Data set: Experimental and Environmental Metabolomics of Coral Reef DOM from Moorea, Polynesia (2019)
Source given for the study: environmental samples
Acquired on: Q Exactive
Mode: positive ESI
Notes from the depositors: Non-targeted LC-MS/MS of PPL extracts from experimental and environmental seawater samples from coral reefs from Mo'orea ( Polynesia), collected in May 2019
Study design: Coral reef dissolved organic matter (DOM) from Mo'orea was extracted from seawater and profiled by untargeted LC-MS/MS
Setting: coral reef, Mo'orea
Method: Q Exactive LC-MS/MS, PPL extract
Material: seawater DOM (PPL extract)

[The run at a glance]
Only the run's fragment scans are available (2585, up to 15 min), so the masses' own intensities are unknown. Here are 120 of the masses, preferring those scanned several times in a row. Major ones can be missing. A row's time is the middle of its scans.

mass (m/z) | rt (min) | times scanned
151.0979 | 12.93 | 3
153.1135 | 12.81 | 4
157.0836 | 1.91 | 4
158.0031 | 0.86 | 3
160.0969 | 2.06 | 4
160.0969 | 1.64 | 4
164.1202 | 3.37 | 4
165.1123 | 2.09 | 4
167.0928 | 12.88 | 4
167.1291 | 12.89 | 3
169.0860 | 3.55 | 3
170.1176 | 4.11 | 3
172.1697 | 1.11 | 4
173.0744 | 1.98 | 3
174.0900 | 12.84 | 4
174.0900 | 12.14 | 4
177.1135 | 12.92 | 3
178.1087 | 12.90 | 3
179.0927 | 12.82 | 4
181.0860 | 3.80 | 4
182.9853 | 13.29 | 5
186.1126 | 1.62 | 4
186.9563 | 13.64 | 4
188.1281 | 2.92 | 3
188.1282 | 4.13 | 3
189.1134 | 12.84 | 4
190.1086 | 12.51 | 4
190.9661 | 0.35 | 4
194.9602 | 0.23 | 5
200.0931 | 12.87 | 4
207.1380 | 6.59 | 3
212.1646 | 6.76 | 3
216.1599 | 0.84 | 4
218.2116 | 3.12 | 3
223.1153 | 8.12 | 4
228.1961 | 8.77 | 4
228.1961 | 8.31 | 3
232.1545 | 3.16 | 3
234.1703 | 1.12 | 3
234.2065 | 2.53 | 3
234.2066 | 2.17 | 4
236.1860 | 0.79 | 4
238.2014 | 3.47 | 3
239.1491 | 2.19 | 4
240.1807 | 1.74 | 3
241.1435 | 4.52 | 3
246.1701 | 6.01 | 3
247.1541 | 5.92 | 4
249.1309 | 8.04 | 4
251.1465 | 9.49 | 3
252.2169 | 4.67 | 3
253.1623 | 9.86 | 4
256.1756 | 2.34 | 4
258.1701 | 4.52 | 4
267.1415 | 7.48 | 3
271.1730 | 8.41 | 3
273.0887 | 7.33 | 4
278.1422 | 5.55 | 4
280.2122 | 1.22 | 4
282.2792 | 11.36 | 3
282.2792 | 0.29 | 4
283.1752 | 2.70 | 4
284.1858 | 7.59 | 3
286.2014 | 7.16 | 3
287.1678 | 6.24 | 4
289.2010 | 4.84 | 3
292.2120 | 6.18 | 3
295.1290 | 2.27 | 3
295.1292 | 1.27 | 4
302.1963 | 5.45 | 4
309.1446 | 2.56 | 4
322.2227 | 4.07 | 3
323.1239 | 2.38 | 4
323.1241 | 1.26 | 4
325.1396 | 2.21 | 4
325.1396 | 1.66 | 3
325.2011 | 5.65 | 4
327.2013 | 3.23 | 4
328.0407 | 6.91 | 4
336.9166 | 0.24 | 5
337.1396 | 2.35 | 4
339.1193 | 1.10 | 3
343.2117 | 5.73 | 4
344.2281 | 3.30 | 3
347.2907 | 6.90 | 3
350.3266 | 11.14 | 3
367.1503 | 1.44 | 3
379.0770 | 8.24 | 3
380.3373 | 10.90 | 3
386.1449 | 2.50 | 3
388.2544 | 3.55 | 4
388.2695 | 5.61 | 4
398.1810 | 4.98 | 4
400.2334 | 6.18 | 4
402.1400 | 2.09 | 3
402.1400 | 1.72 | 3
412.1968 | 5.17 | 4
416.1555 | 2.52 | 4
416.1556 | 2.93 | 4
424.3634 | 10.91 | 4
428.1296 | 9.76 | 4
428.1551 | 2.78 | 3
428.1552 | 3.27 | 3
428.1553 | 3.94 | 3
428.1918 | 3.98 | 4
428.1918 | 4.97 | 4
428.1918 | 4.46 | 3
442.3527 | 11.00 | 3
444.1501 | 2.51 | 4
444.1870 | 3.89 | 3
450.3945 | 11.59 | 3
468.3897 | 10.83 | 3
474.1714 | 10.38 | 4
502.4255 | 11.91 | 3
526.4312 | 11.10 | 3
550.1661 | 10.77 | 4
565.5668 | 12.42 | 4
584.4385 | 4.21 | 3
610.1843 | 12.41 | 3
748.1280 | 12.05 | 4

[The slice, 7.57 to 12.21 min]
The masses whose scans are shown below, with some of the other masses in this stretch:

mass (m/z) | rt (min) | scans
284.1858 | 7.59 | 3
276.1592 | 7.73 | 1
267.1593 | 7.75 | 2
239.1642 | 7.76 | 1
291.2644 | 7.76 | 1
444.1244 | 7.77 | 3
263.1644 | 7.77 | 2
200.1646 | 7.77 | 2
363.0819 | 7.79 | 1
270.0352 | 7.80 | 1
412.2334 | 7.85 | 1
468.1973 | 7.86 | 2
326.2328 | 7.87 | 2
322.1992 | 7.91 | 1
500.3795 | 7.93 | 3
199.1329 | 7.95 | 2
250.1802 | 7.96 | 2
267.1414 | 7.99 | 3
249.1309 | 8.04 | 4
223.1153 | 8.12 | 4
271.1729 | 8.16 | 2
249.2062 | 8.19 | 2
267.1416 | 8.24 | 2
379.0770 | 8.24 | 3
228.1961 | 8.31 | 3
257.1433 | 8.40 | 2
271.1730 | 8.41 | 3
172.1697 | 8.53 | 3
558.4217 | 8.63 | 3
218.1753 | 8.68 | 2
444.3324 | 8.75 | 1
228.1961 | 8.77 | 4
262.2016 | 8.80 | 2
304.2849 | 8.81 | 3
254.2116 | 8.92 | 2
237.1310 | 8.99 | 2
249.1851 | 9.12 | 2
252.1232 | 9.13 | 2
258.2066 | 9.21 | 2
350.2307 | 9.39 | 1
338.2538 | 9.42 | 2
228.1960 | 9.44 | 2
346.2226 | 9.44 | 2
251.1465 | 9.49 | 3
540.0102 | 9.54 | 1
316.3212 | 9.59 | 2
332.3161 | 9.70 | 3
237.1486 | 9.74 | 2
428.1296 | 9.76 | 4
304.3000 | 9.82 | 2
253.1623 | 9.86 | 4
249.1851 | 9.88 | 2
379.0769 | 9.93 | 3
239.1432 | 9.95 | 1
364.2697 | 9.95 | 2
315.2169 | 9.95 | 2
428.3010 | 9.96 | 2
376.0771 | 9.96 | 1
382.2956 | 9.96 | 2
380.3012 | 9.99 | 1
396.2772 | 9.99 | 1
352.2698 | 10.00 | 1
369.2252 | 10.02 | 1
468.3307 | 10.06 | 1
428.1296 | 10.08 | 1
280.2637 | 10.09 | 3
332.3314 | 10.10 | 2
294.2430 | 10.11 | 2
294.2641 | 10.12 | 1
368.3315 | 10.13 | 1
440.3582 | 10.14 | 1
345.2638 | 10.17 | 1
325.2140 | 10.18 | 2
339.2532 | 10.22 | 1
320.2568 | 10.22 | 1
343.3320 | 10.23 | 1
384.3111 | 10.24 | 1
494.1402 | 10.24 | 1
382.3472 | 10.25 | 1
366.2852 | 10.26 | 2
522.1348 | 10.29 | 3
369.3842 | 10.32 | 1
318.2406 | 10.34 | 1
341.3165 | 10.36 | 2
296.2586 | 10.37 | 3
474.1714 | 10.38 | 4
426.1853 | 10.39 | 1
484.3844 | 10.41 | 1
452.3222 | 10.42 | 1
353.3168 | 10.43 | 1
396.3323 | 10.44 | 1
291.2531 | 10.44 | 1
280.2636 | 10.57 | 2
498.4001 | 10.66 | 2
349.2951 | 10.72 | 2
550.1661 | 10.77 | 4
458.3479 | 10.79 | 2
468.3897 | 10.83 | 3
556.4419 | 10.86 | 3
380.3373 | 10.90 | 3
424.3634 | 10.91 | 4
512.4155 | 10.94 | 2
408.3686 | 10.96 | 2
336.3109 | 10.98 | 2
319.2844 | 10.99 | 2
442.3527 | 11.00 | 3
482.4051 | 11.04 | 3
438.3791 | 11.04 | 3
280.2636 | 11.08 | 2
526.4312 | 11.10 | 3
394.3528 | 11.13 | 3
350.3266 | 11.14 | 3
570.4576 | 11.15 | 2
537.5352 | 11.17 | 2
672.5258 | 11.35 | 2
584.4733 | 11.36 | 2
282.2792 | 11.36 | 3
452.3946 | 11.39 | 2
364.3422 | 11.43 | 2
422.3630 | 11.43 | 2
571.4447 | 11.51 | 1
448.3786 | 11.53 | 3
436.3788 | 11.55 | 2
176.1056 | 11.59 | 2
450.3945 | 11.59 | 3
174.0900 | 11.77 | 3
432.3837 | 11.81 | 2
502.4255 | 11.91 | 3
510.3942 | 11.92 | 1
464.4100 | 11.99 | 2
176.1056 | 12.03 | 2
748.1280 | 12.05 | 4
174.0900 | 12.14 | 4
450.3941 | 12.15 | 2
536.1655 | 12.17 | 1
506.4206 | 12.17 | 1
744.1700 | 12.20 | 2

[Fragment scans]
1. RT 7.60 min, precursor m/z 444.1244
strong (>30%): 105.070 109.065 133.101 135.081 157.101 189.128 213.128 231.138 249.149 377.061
Fragments with one fitting formula: 157.101 C12H13+, 135.081 C9H11O+, 133.101 C10H13+, 109.065 C7H9O+, 105.070 C8H9+. Candidate ion formulas, none certain: C17H22N3O11+, score 0.18. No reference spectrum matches.

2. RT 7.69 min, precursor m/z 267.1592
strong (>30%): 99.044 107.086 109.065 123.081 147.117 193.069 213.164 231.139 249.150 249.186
Ion formula C15H23O4+; adduct and structure open. This scan alone may not settle the call. (p = 0.98).
Assigned peaks:
  231.139 C15H19O2+ (loss of 2 H2O)
  147.117 C11H15+
  123.081 C8H11O+
  109.065 C7H9O+
  107.086 C8H11+
  99.044 C5H7O2+

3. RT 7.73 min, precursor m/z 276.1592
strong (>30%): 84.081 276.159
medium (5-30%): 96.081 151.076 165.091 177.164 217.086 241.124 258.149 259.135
Likely formula C16H21NO3 ([M+H]+, ion C16H22NO3+). (p = 0.86).
Assigned peaks:
  276.159 C16H22NO3+ precursor
  258.149 C16H20NO2+ (loss of H2O)
  217.086 C13H13O3+ (loss of C3H9N)
  177.164 C13H21+ (loss of C3HNO3)
  165.091 C10H13O2+
  151.076 C9H11O2+
  96.081 C6H10N+
  84.081 C5H10N+

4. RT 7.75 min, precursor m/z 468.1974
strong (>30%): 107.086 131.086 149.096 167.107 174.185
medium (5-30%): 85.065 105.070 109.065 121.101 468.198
Fragments with one fitting formula: 174.185 C10H24NO+, 167.107 C10H15O2+, 149.096 C10H13O+, 131.086 C10H11+, 109.065 C7H9O+, 107.086 C8H11+, 105.070 C8H9+, 85.065 C5H9O+. Candidate ion formulas, none certain: C21H30N3O9+, score 0.23. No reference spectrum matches.

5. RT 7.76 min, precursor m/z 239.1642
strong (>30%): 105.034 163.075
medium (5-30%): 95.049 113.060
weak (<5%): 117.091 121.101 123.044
Likely formula C14H22O3 ([M+H]+, ion C14H23O3+). (p = 0.85).
Assigned peaks:
  113.060 C6H9O2+
  105.034 C7H5O+
  95.049 C6H7O+

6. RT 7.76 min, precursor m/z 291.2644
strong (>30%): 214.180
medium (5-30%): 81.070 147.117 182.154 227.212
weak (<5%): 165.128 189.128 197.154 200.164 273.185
Fragments with one fitting formula: 81.070 C6H9+. Candidate ion formulas, none certain: C15H35N2O3+, score 0.09. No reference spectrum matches.

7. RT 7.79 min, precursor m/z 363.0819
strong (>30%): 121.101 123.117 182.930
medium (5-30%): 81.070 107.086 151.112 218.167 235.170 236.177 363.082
Fragments with one fitting formula: 151.112 C10H15O+, 123.117 C9H15+, 107.086 C8H11+, 81.070 C6H9+. Formula: undetermined. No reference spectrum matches.

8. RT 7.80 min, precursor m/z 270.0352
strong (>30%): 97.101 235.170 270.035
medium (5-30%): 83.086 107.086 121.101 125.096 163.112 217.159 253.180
Formula: undetermined. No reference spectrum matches.

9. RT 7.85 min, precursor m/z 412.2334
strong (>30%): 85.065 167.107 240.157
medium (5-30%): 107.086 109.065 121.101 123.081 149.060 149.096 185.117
Likely formula C21H30O7 ([M+NH4]+, ion C21H34NO7+). (p = 0.87).
Assigned peaks:
  185.117 C10H17O3+
  167.107 C10H15O2+
  149.096 C10H13O+
  149.060 C9H9O2+
  123.081 C8H11O+
  109.065 C7H9O+
  107.086 C8H11+
  85.065 C5H9O+

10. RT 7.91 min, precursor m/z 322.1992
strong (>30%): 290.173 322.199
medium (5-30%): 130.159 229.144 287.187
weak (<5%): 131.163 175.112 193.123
Tentative composition C16H29NNaO4+. (p = 0.55).
Assigned peaks:
  322.199 C16H29NNaO4+ precursor
  290.173 C15H25NNaO3+ (loss of CH4O)
  229.144 C12H21O4+ (loss of C4H8NNa)
  130.159 C8H20N+

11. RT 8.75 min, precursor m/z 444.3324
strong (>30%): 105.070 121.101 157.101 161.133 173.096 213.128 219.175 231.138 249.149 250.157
Likely formula C24H42O6 ([M+NH4]+, ion C24H46NO6+). This scan alone may not settle the call. (p = 0.91).
Assigned peaks:
  231.138 C15H19O2+
  219.175 C15H23O+
  213.128 C15H17O+
  173.096 C12H13O+
  161.133 C12H17+
  157.101 C12H13+
  105.070 C8H9+

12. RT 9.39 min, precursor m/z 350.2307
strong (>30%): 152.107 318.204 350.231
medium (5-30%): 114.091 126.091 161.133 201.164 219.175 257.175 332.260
Tentative composition C18H33NNaO4+. Another ion of the same compound would help confirm this. (p = 0.71).
Assigned peaks:
  350.231 C18H33NNaO4+ precursor
  318.204 C17H29NNaO3+ (loss of CH4O)
  257.175 C14H25O4+ (loss of C4H8NNa)
  219.175 C15H23O+
  201.164 C15H21+
  161.133 C12H17+
  152.107 C9H14NO+
  126.091 C7H12NO+
  114.091 C6H12NO+

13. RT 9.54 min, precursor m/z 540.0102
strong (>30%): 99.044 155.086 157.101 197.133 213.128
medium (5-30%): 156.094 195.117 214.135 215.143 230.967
Fragments with one fitting formula: 157.101 C12H13+, 155.086 C12H11+, 99.044 C5H7O2+. Formula: undetermined. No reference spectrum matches.

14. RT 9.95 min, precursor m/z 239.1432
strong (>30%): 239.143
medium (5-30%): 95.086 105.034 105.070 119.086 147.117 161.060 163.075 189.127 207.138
Tentative composition C17H19O+. (p = 0.57).
Assigned peaks:
  239.143 C17H19O+ precursor
  189.127 C13H17O+ (loss of C4H2)
  147.117 C11H15+ (loss of C6H4O)
  119.086 C9H11+
  105.070 C8H9+
  105.034 C7H5O+
  95.086 C7H11+

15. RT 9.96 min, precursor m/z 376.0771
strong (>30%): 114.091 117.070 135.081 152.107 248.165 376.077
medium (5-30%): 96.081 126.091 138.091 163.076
Fragments with one fitting formula: 152.107 C9H14NO+, 138.091 C8H12NO+, 135.081 C9H11O+, 126.091 C7H12NO+, 117.070 C9H9+, 114.091 C6H12NO+, 96.081 C6H10N+. Formula: undetermined. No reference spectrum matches.

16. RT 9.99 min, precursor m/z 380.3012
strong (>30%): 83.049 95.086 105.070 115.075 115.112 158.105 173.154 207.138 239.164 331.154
Ion formula C19H42NO6+; adduct and structure open. This scan alone may not settle the call. (p = 0.95).
Assigned peaks:
  207.138 C13H19O2+
  173.154 C10H21O2+
  115.112 C7H15O+
  115.075 C6H11O2+
  105.070 C8H9+
  95.086 C7H11+
  83.049 C5H7O+

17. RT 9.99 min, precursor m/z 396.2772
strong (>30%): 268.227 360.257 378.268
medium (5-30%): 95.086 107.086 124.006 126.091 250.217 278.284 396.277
Likely formula C19H41NO5S ([M+H]+, ion C19H42NO5S+). (p = 0.74).
Assigned peaks:
  396.277 C19H42NO5S+ precursor
  378.268 C19H40NO4S+ (loss of H2O)
  360.257 C19H38NO3S+ (loss of 2 H2O)
  268.227 C16H30NO2+
  250.217 C16H28NO+
  126.091 C7H12NO+
  124.006 C2H6NO3S+
  107.086 C8H11+
  95.086 C7H11+

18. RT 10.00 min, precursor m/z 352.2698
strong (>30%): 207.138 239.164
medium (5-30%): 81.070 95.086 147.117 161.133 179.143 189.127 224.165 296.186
Tentative composition C17H38NO6+. Another ion of the same compound would help confirm this. (p = 0.69).
Assigned peaks:
  239.164 C14H23O3+
  189.127 C13H17O+
  179.143 C12H19O+
  161.133 C12H17+
  147.117 C11H15+
  95.086 C7H11+
  81.070 C6H9+

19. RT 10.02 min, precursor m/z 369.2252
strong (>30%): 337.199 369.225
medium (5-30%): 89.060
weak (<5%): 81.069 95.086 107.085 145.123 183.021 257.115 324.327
Likely formula C18H34O6 ([M+Na]+, ion C18H34NaO6+). (p = 0.72).
Assigned peaks:
  369.225 C18H34NaO6+ precursor
  337.199 C17H30NaO5+ (loss of CH4O)
  89.060 C4H9O2+

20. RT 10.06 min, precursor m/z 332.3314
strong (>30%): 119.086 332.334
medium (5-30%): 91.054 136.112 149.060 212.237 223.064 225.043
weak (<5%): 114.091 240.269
Candidate ion formulas, none certain: C23H42N+, score 0.54. Under C23H42N+: fragments: 240.269 C16H34N+, 212.237 C14H30N+, 136.112 C9H14N+, 119.086 C9H11+, 91.054 C7H7+. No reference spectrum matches.

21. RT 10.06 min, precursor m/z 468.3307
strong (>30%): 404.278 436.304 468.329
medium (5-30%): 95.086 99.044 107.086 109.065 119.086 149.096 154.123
Neutral losses: CH4O to 436.304. Fragments with one fitting formula: 154.123 C9H16NO+, 149.096 C10H13O+, 119.086 C9H11+, 109.065 C7H9O+, 107.086 C8H11+, 99.044 C5H7O2+, 95.086 C7H11+. Formula: undetermined. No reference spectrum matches.

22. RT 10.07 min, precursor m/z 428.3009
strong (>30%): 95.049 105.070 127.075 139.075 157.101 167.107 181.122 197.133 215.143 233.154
Tentative composition C23H42NO6+. (p = 0.64).
Assigned peaks:
  233.154 C15H21O2+
  215.143 C15H19O+
  197.133 C15H17+
  181.122 C11H17O2+
  167.107 C10H15O2+
  157.101 C12H13+
  139.075 C8H11O2+
  127.075 C7H11O2+
  105.070 C8H9+
  95.049 C6H7O+

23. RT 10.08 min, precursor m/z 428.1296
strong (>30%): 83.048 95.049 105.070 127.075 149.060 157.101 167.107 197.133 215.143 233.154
Fragments with one fitting formula: 167.107 C10H15O2+, 157.101 C12H13+, 127.075 C7H11O2+, 105.070 C8H9+, 95.049 C6H7O+. Candidate ion formulas, none certain: C17H22N3O10+, score 0.28; C26H19FNO4+, score 0.16. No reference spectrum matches.

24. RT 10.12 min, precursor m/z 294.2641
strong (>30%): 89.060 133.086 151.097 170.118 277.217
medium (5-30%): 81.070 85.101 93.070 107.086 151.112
[M+NH4]+ of C15H32O4; a weak lead is 2-[2-(2-nonoxyethoxy)ethoxy]ethanol, CCCCCCCCCOCCOCCOCCO or something close to it. (p = 0.51).
Ranked candidates for C15H32O4 [M+NH4]+:
  2-[2-(2-nonoxyethoxy)ethoxy]ethanol, CCCCCCCCCOCCOCCOCCO: 22%
  2-[2-(2-nonan-2-yloxyethoxy)ethoxy]ethanol, CCCCCCCC(C)OCCOCCOCCO: 3%
  something else: 75%
Assigned peaks:
  151.112 C10H15O+
  151.097 C6H15O4+
  107.086 C8H11+
  93.070 C7H9+
  85.101 C6H13+
  81.070 C6H9+

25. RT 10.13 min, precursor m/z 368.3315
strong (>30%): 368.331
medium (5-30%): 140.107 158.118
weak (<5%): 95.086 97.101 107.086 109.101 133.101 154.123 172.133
Fragments with one fitting formula: 158.118 C8H16NO2+, 154.123 C9H16NO+, 140.107 C8H14NO+, 133.101 C10H13+, 109.101 C8H13+, 107.086 C8H11+, 97.101 C7H13+, 95.086 C7H11+. Formula: undetermined. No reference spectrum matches.

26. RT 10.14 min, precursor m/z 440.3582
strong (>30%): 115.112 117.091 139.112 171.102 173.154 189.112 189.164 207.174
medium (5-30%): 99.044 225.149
Likely formula C22H46O7 ([M+NH4]+, ion C22H50NO7+). (p = 0.91). Likely class: Organooxygen compounds. This scan alone may not settle the call.
Ranked candidates for C22H46O7 [M+NH4]+:
  CCCCCCCCCCOCCOCCOCCOCCOCCOCCO: 39%
  CC(C)CCCCCCCOCCOCCOCCOCCOCCOCCO: 4%
  something else: 57%
Assigned peaks:
  225.149 C13H21O3+
  207.174 C14H23O+
  189.164 C14H21+
  189.112 C9H17O4+
  173.154 C10H21O2+
  171.102 C9H15O3+
  139.112 C9H15O+
  117.091 C6H13O2+
  115.112 C7H15O+
  99.044 C5H7O2+

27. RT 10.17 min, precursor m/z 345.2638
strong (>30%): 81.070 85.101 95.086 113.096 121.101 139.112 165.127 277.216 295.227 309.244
A weak lead: FA 18:1;O3 methyl ester, C19H36O5, [M+H]+. (p = 0.54).
Assigned peaks:
  309.244 C19H33O3+ (loss of 2 H2O)
  295.227 C18H31O3+
  277.216 C18H29O2+
  165.127 C11H17O+
  139.112 C9H15O+
  113.096 C7H13O+
  95.086 C7H11+
  85.101 C6H13+
  81.070 C6H9+

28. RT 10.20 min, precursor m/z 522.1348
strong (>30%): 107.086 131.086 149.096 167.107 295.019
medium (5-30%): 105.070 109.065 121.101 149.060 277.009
Fragments with one fitting formula: 167.107 C10H15O2+, 149.096 C10H13O+, 131.086 C10H11+, 109.065 C7H9O+, 107.086 C8H11+, 105.070 C8H9+. Candidate ion formulas, none certain: C18H30NNaO13P+, score 0.17. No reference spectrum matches.

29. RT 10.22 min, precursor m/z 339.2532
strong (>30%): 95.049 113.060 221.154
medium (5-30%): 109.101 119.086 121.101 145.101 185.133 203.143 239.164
Likely formula C20H34O4 ([M+H]+, ion C20H35O4+). (p = 0.88).
Assigned peaks:
  239.164 C14H23O3+
  221.154 C14H21O2+
  185.133 C14H17+
  145.101 C11H13+
  119.086 C9H11+
  113.060 C6H9O2+
  109.101 C8H13+
  95.049 C6H7O+

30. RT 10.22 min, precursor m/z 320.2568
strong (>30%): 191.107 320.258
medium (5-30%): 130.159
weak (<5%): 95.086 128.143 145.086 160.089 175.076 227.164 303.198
Fragments with one fitting formula: 130.159 C8H20N+, 95.086 C7H11+. Formula: undetermined. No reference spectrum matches.

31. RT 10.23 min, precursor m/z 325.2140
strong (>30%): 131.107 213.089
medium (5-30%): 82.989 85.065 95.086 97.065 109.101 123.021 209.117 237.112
Tentative composition C15H34O5P+. This scan alone may not settle the call. (p = 0.77).
Assigned peaks:
  213.089 C7H18O5P+
  131.107 C7H15O2+
  123.021 C3H8O3P+
  109.101 C8H13+
  97.065 C6H9O+
  95.086 C7H11+
  85.065 C5H9O+
  82.989 H4O3P+

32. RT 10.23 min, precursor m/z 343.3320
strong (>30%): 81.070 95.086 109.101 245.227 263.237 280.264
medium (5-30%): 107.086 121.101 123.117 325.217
Fragments with one fitting formula: 123.117 C9H15+, 109.101 C8H13+, 107.086 C8H11+, 95.086 C7H11+, 81.070 C6H9+. Candidate ion formulas, none certain: C20H43N2O2+, score 0.34. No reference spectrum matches.

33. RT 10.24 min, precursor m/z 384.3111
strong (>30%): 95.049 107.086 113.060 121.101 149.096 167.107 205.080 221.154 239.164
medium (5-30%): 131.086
Tentative composition C22H42NO4+. Another ion of the same compound would help confirm this. (p = 0.85).
Assigned peaks:
  239.164 C14H23O3+
  167.107 C10H15O2+
  149.096 C10H13O+
  131.086 C10H11+
  113.060 C6H9O2+
  107.086 C8H11+
  95.049 C6H7O+

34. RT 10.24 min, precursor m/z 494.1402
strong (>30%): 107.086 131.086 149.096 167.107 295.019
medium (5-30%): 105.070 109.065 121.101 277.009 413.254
Fragments with one fitting formula: 167.107 C10H15O2+, 149.096 C10H13O+, 131.086 C10H11+, 109.065 C7H9O+, 107.086 C8H11+, 105.070 C8H9+. Candidate ion formulas, none certain: C21H24N3O11+, score 0.08. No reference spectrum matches.

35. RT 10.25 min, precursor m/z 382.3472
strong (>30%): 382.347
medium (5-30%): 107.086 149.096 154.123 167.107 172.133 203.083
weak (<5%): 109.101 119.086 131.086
Fragments with one fitting formula: 172.133 C9H18NO2+, 167.107 C10H15O2+, 154.123 C9H16NO+, 149.096 C10H13O+, 131.086 C10H11+, 119.086 C9H11+, 109.101 C8H13+, 107.086 C8H11+. Formula: undetermined. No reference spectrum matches.

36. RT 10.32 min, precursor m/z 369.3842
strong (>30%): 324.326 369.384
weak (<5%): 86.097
Likely Stearamidopropyl dimethylamine, CCCCCCCCCCCCCCCCCC(=O)NCCCN(C)C or a close isomer (C23H48N2O, [M+H]+). (p = 0.81). Likely class: Fatty Acyls.
Assigned peaks:
  369.384 C23H49N2O+ precursor
  324.326 C21H42NO+ (loss of C2H7N)

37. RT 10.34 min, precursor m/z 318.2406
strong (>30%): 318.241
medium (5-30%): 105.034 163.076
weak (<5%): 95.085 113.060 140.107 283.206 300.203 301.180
Ion formula C18H33NNaO2+; adduct and structure open. Another ion of the same compound would help confirm this.

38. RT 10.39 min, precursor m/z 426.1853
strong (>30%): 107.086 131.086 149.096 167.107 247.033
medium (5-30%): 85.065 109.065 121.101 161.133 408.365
Likely formula C18H33BrO5 ([M+NH4]+, ion C18H37BrNO5+). (p = 0.73).
Assigned peaks:
  167.107 C10H15O2+
  161.133 C12H17+
  149.096 C10H13O+
  131.086 C10H11+
  109.065 C7H9O+
  107.086 C8H11+
  85.065 C5H9O+

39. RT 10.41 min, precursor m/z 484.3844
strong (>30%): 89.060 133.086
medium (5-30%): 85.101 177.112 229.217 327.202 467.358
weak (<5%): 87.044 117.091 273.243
[M+NH4]+ of C24H50O8; a weak lead is CCCCCCCCCCOCCOCCOCCOCCOCCOCCOCCO or something close to it. (p = 0.65). Likely class: Organooxygen compounds.
Assigned peaks:
  467.358 C24H51O8+ (loss of NH3)
  327.202 C14H31O8+
  229.217 C14H29O2+
  177.112 C8H17O4+
  133.086 C6H13O3+
  117.091 C6H13O2+
  89.060 C4H9O2+
  87.044 C4H7O2+
  85.101 C6H13+

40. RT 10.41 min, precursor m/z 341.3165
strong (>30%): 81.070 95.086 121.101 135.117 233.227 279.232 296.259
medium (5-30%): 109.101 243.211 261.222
Tentative composition C20H41N2O2+. Another ion of the same compound would help confirm this. (p = 0.84).
Assigned peaks:
  296.259 C18H34NO2+ (loss of C2H7N)
  233.227 C17H29+
  135.117 C10H15+
  109.101 C8H13+
  95.086 C7H11+
  81.070 C6H9+

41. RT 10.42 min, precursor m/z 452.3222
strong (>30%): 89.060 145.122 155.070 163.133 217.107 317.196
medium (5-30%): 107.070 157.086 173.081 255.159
[M+NH4]+ of C22H42O8; best candidate, uncertain: Bis[2-(2-butoxyethoxy)ethyl] hexandioate, CCCCOCCOCCOC(=O)CCCCC(=O)OCCOCCOCCCC. (p = 0.69).
Ranked candidates for C22H42O8 [M+NH4]+:
  Bis[2-(2-butoxyethoxy)ethyl] hexandioate, CCCCOCCOCCOC(=O)CCCCC(=O)OCCOCCOCCCC: 69%
  bis[2-(2-butoxyethoxy)ethyl] 2-propylpropanedioate, CCCCOCCOCCOC(=O)C(CCC)C(=O)OCCOCCOCCCC: 3%
  something else: 28%
Assigned peaks:
  217.107 C10H17O5+
  173.081 C8H13O4+
  163.133 C8H19O3+
  157.086 C8H13O3+
  155.070 C8H11O3+
  145.122 C8H17O2+
  107.070 C4H11O3+
  89.060 C4H9O2+

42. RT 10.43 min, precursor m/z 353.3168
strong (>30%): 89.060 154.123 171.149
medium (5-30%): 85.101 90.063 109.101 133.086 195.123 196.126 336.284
Likely formula C21H40N2O2 ([M+H]+, ion C21H41N2O2+). This scan alone may not settle the call. (p = 0.82).
Assigned peaks:
  171.149 C9H19N2O+
  154.123 C9H16NO+
  109.101 C8H13+
  85.101 C6H13+

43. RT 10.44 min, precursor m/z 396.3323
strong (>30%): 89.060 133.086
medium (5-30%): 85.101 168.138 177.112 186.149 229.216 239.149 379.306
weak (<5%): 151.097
[M+NH4]+ of C20H42O6; a weak lead is 2-[2-[2-[2-(2-decoxyethoxy)ethoxy]ethoxy]ethoxy]ethanol, CCCCCCCCCCOCCOCCOCCOCCOCCO or something close to it. (p = 0.51). Likely class: Organooxygen compounds.
Assigned peaks:
  379.306 C20H43O6+ (loss of NH3)
  239.149 C10H23O6+
  186.149 C10H20NO2+
  177.112 C8H17O4+
  168.138 C10H18NO+
  151.097 C6H15O4+
  133.086 C6H13O3+
  89.060 C4H9O2+
  85.101 C6H13+

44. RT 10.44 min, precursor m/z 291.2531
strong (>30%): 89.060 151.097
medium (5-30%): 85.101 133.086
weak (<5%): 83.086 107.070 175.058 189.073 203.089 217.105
[M+H]+ of C16H34O4; a weak lead is 2-[2-(2-decoxyethoxy)ethoxy]ethanol, CCCCCCCCCCOCCOCCOCCO or something close to it. (p = 0.55). Likely class: Organooxygen compounds.
Assigned peaks:
  151.097 C6H15O4+
  107.070 C4H11O3+
  85.101 C6H13+

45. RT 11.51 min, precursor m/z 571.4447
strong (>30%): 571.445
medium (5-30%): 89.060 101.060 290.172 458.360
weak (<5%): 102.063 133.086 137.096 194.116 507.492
Fragments with one fitting formula: 137.096 C9H13O+, 133.086 C6H13O3+, 101.060 C5H9O2+, 89.060 C4H9O2+. Formula: undetermined. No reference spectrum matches.

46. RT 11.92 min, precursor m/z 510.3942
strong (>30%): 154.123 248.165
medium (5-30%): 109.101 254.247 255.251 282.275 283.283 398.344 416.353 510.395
Tentative composition C33H52NO3+. (p = 0.72).
Assigned peaks:
  510.395 C33H52NO3+ precursor
  416.353 C27H46NO2+ (loss of C6H6O)
  248.165 C15H22NO2+
  154.123 C9H16NO+
  109.101 C8H13+

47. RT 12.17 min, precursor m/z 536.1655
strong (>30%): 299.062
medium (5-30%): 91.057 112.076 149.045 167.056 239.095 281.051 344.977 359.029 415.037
Fragments with one fitting formula: 149.045 C5H9O5+, 112.076 C6H10NO+. Formula: undetermined. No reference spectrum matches.

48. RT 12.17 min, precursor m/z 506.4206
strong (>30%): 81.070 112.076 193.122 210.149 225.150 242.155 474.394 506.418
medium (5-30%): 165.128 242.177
Likely formula C31H55NO4 ([M+H]+, ion C31H56NO4+). (p = 0.84).
Assigned peaks:
  506.418 C31H56NO4+ precursor
  474.394 C30H52NO3+ (loss of CH4O)
  242.155 C16H20NO+
  225.150 C13H21O3+
  210.149 C12H20NO2+
  193.122 C12H17O2+
  165.128 C11H17O+
  112.076 C6H10NO+
  81.070 C6H9+

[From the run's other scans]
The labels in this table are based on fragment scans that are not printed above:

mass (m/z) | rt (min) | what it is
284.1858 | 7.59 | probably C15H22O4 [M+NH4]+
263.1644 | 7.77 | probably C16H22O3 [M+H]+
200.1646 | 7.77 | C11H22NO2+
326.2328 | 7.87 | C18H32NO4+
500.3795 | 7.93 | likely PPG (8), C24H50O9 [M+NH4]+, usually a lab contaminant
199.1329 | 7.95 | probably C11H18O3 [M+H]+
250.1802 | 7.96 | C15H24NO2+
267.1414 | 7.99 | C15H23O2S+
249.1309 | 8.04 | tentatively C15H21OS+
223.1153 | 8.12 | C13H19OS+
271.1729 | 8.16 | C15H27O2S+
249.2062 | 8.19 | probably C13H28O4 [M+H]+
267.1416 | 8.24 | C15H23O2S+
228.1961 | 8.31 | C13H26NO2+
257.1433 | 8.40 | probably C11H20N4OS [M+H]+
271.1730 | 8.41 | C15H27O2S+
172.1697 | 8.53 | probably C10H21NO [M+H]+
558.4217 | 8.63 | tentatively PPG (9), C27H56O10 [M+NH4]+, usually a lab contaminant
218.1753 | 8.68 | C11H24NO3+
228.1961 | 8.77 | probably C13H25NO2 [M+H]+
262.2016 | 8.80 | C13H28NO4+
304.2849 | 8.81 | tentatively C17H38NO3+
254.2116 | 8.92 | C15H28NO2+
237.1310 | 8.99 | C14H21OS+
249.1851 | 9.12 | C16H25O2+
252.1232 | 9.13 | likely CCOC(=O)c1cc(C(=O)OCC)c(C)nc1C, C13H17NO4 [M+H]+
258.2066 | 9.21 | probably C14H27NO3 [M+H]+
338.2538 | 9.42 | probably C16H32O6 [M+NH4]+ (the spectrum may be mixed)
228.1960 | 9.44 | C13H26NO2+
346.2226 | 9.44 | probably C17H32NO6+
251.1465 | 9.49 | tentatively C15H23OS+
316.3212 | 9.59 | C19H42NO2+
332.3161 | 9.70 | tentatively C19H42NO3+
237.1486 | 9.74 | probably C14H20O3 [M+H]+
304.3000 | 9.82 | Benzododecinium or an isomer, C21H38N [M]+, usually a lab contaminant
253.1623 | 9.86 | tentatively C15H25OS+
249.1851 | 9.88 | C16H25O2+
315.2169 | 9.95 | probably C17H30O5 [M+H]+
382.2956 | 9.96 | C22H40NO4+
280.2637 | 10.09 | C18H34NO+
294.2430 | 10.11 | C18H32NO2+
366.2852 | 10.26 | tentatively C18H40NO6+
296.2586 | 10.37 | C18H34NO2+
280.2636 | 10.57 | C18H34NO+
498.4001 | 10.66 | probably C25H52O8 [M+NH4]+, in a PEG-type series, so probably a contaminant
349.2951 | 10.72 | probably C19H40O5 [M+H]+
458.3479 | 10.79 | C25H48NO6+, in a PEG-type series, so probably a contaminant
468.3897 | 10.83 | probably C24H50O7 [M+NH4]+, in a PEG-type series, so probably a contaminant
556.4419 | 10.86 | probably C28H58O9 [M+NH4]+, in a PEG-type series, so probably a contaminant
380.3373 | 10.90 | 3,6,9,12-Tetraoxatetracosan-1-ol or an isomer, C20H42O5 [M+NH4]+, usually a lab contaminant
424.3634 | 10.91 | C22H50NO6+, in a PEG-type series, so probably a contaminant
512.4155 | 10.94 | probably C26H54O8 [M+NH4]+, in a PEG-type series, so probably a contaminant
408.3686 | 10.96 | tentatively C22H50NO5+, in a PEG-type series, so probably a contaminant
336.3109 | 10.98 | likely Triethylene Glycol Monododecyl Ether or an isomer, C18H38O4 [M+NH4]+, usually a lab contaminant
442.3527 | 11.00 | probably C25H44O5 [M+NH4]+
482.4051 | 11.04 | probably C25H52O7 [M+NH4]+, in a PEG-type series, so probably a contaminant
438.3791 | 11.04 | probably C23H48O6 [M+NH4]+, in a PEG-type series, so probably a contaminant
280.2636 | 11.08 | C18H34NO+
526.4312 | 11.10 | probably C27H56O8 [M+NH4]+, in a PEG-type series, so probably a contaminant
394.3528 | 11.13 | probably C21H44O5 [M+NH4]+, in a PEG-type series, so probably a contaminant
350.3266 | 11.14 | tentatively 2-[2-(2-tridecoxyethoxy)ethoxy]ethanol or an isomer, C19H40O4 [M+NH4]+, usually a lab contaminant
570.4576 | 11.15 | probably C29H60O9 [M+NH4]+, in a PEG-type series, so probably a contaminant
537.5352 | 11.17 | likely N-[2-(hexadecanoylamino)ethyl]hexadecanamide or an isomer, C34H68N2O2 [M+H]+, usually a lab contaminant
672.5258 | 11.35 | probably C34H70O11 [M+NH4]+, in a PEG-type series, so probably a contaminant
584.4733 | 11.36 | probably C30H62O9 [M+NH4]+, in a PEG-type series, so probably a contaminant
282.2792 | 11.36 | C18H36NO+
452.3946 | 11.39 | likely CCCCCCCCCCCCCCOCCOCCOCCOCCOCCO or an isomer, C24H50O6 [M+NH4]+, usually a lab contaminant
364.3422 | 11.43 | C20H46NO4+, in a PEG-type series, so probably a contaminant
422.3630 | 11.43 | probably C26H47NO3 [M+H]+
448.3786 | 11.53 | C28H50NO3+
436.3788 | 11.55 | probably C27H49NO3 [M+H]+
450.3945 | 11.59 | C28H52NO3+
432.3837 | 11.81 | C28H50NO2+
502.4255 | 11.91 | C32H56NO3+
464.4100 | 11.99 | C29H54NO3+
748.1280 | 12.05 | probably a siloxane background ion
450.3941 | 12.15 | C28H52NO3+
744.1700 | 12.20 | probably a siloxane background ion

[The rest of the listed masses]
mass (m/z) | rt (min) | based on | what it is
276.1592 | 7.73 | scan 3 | probably C16H21NO3 [M+H]+
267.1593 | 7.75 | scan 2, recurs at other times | probably C15H23O4+ (perhaps background, or a peak's tail)
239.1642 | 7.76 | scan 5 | probably C14H22O3 [M+H]+
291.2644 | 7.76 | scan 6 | no label
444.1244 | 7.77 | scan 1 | no label
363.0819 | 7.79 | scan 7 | no label
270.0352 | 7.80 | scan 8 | no label
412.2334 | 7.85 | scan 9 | probably C21H30O7 [M+NH4]+
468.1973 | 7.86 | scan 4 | no label
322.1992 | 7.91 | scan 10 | tentatively C16H29NNaO4+
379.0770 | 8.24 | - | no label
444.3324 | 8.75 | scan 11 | probably C24H42O6 [M+NH4]+
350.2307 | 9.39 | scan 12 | tentatively C18H33NNaO4+
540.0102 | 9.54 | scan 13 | no label
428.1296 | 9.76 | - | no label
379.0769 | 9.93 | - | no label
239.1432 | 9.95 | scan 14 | tentatively C17H19O+
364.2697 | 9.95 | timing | probably [M+NH4]+ of the molecule that gives 369.2252 (C18H34O6)
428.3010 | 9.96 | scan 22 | tentatively C23H42NO6+
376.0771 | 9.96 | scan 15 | no label
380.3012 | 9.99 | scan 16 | probably C19H42NO6+
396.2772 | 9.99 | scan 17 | probably C19H41NO5S [M+H]+
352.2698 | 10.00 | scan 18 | tentatively C17H38NO6+
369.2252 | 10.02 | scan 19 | probably C18H34O6 [M+Na]+
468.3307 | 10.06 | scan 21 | no label
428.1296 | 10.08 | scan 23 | no label
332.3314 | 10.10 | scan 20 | no label
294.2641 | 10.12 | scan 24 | tentatively 2-[2-(2-nonoxyethoxy)ethoxy]ethanol or an isomer, C15H32O4 [M+NH4]+, usually a lab contaminant
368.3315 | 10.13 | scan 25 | no label
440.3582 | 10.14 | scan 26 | probably C22H46O7 [M+NH4]+, in a PEG-type series, so probably a contaminant
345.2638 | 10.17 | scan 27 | tentatively FA 18:1;O3 methyl ester, C19H36O5 [M+H]+
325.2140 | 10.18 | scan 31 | tentatively C15H34O5P+
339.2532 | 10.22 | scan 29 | probably C20H34O4 [M+H]+
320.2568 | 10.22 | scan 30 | no label
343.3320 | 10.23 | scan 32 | no label
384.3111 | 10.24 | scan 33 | tentatively C22H42NO4+
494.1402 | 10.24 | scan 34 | no label
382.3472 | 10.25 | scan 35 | no label
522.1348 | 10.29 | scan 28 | no label
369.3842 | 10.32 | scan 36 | likely Stearamidopropyl dimethylamine or an isomer, C23H48N2O [M+H]+, usually a lab contaminant
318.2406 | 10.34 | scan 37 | probably C18H33NNaO2+
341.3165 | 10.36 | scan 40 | tentatively C20H41N2O2+
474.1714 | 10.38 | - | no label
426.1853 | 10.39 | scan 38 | probably C18H33BrO5 [M+NH4]+
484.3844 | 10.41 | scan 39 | tentatively CCCCCCCCCCOCCOCCOCCOCCOCCOCCOCCO or an isomer, C24H50O8 [M+NH4]+, usually a lab contaminant
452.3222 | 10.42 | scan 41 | tentatively Bis[2-(2-butoxyethoxy)ethyl] hexandioate, C22H42O8 [M+NH4]+, usually a lab contaminant
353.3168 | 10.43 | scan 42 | probably C21H40N2O2 [M+H]+
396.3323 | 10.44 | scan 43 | tentatively 2-[2-[2-[2-(2-decoxyethoxy)ethoxy]ethoxy]ethoxy]ethanol or an isomer, C20H42O6 [M+NH4]+, usually a lab contaminant
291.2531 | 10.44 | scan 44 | tentatively 2-[2-(2-decoxyethoxy)ethoxy]ethanol or an isomer, C16H34O4 [M+H]+, usually a lab contaminant
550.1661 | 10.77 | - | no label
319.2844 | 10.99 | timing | probably [M+H]+ of the molecule that gives 336.3109 (likely Triethylene Glycol Monododecyl Ether or an isomer), usually a lab contaminant
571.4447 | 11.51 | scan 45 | no label
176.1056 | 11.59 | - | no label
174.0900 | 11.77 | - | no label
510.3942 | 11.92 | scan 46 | tentatively C33H52NO3+
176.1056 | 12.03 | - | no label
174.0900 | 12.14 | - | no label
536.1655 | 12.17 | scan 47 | no label
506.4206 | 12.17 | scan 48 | probably C31H55NO4 [M+H]+

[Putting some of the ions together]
- At 10.02 min, 2 masses probably come from one molecule, C18H34O6: 369.2252 [M+Na]+ and 364.2697 [M+NH4]+.
- At 10.98 min, 2 masses probably come from one molecule, likely Triethylene Glycol Monododecyl Ether or an isomer (C18H38O4), usually a lab contaminant: 336.3109 [M+NH4]+ and 319.2844 [M+H]+.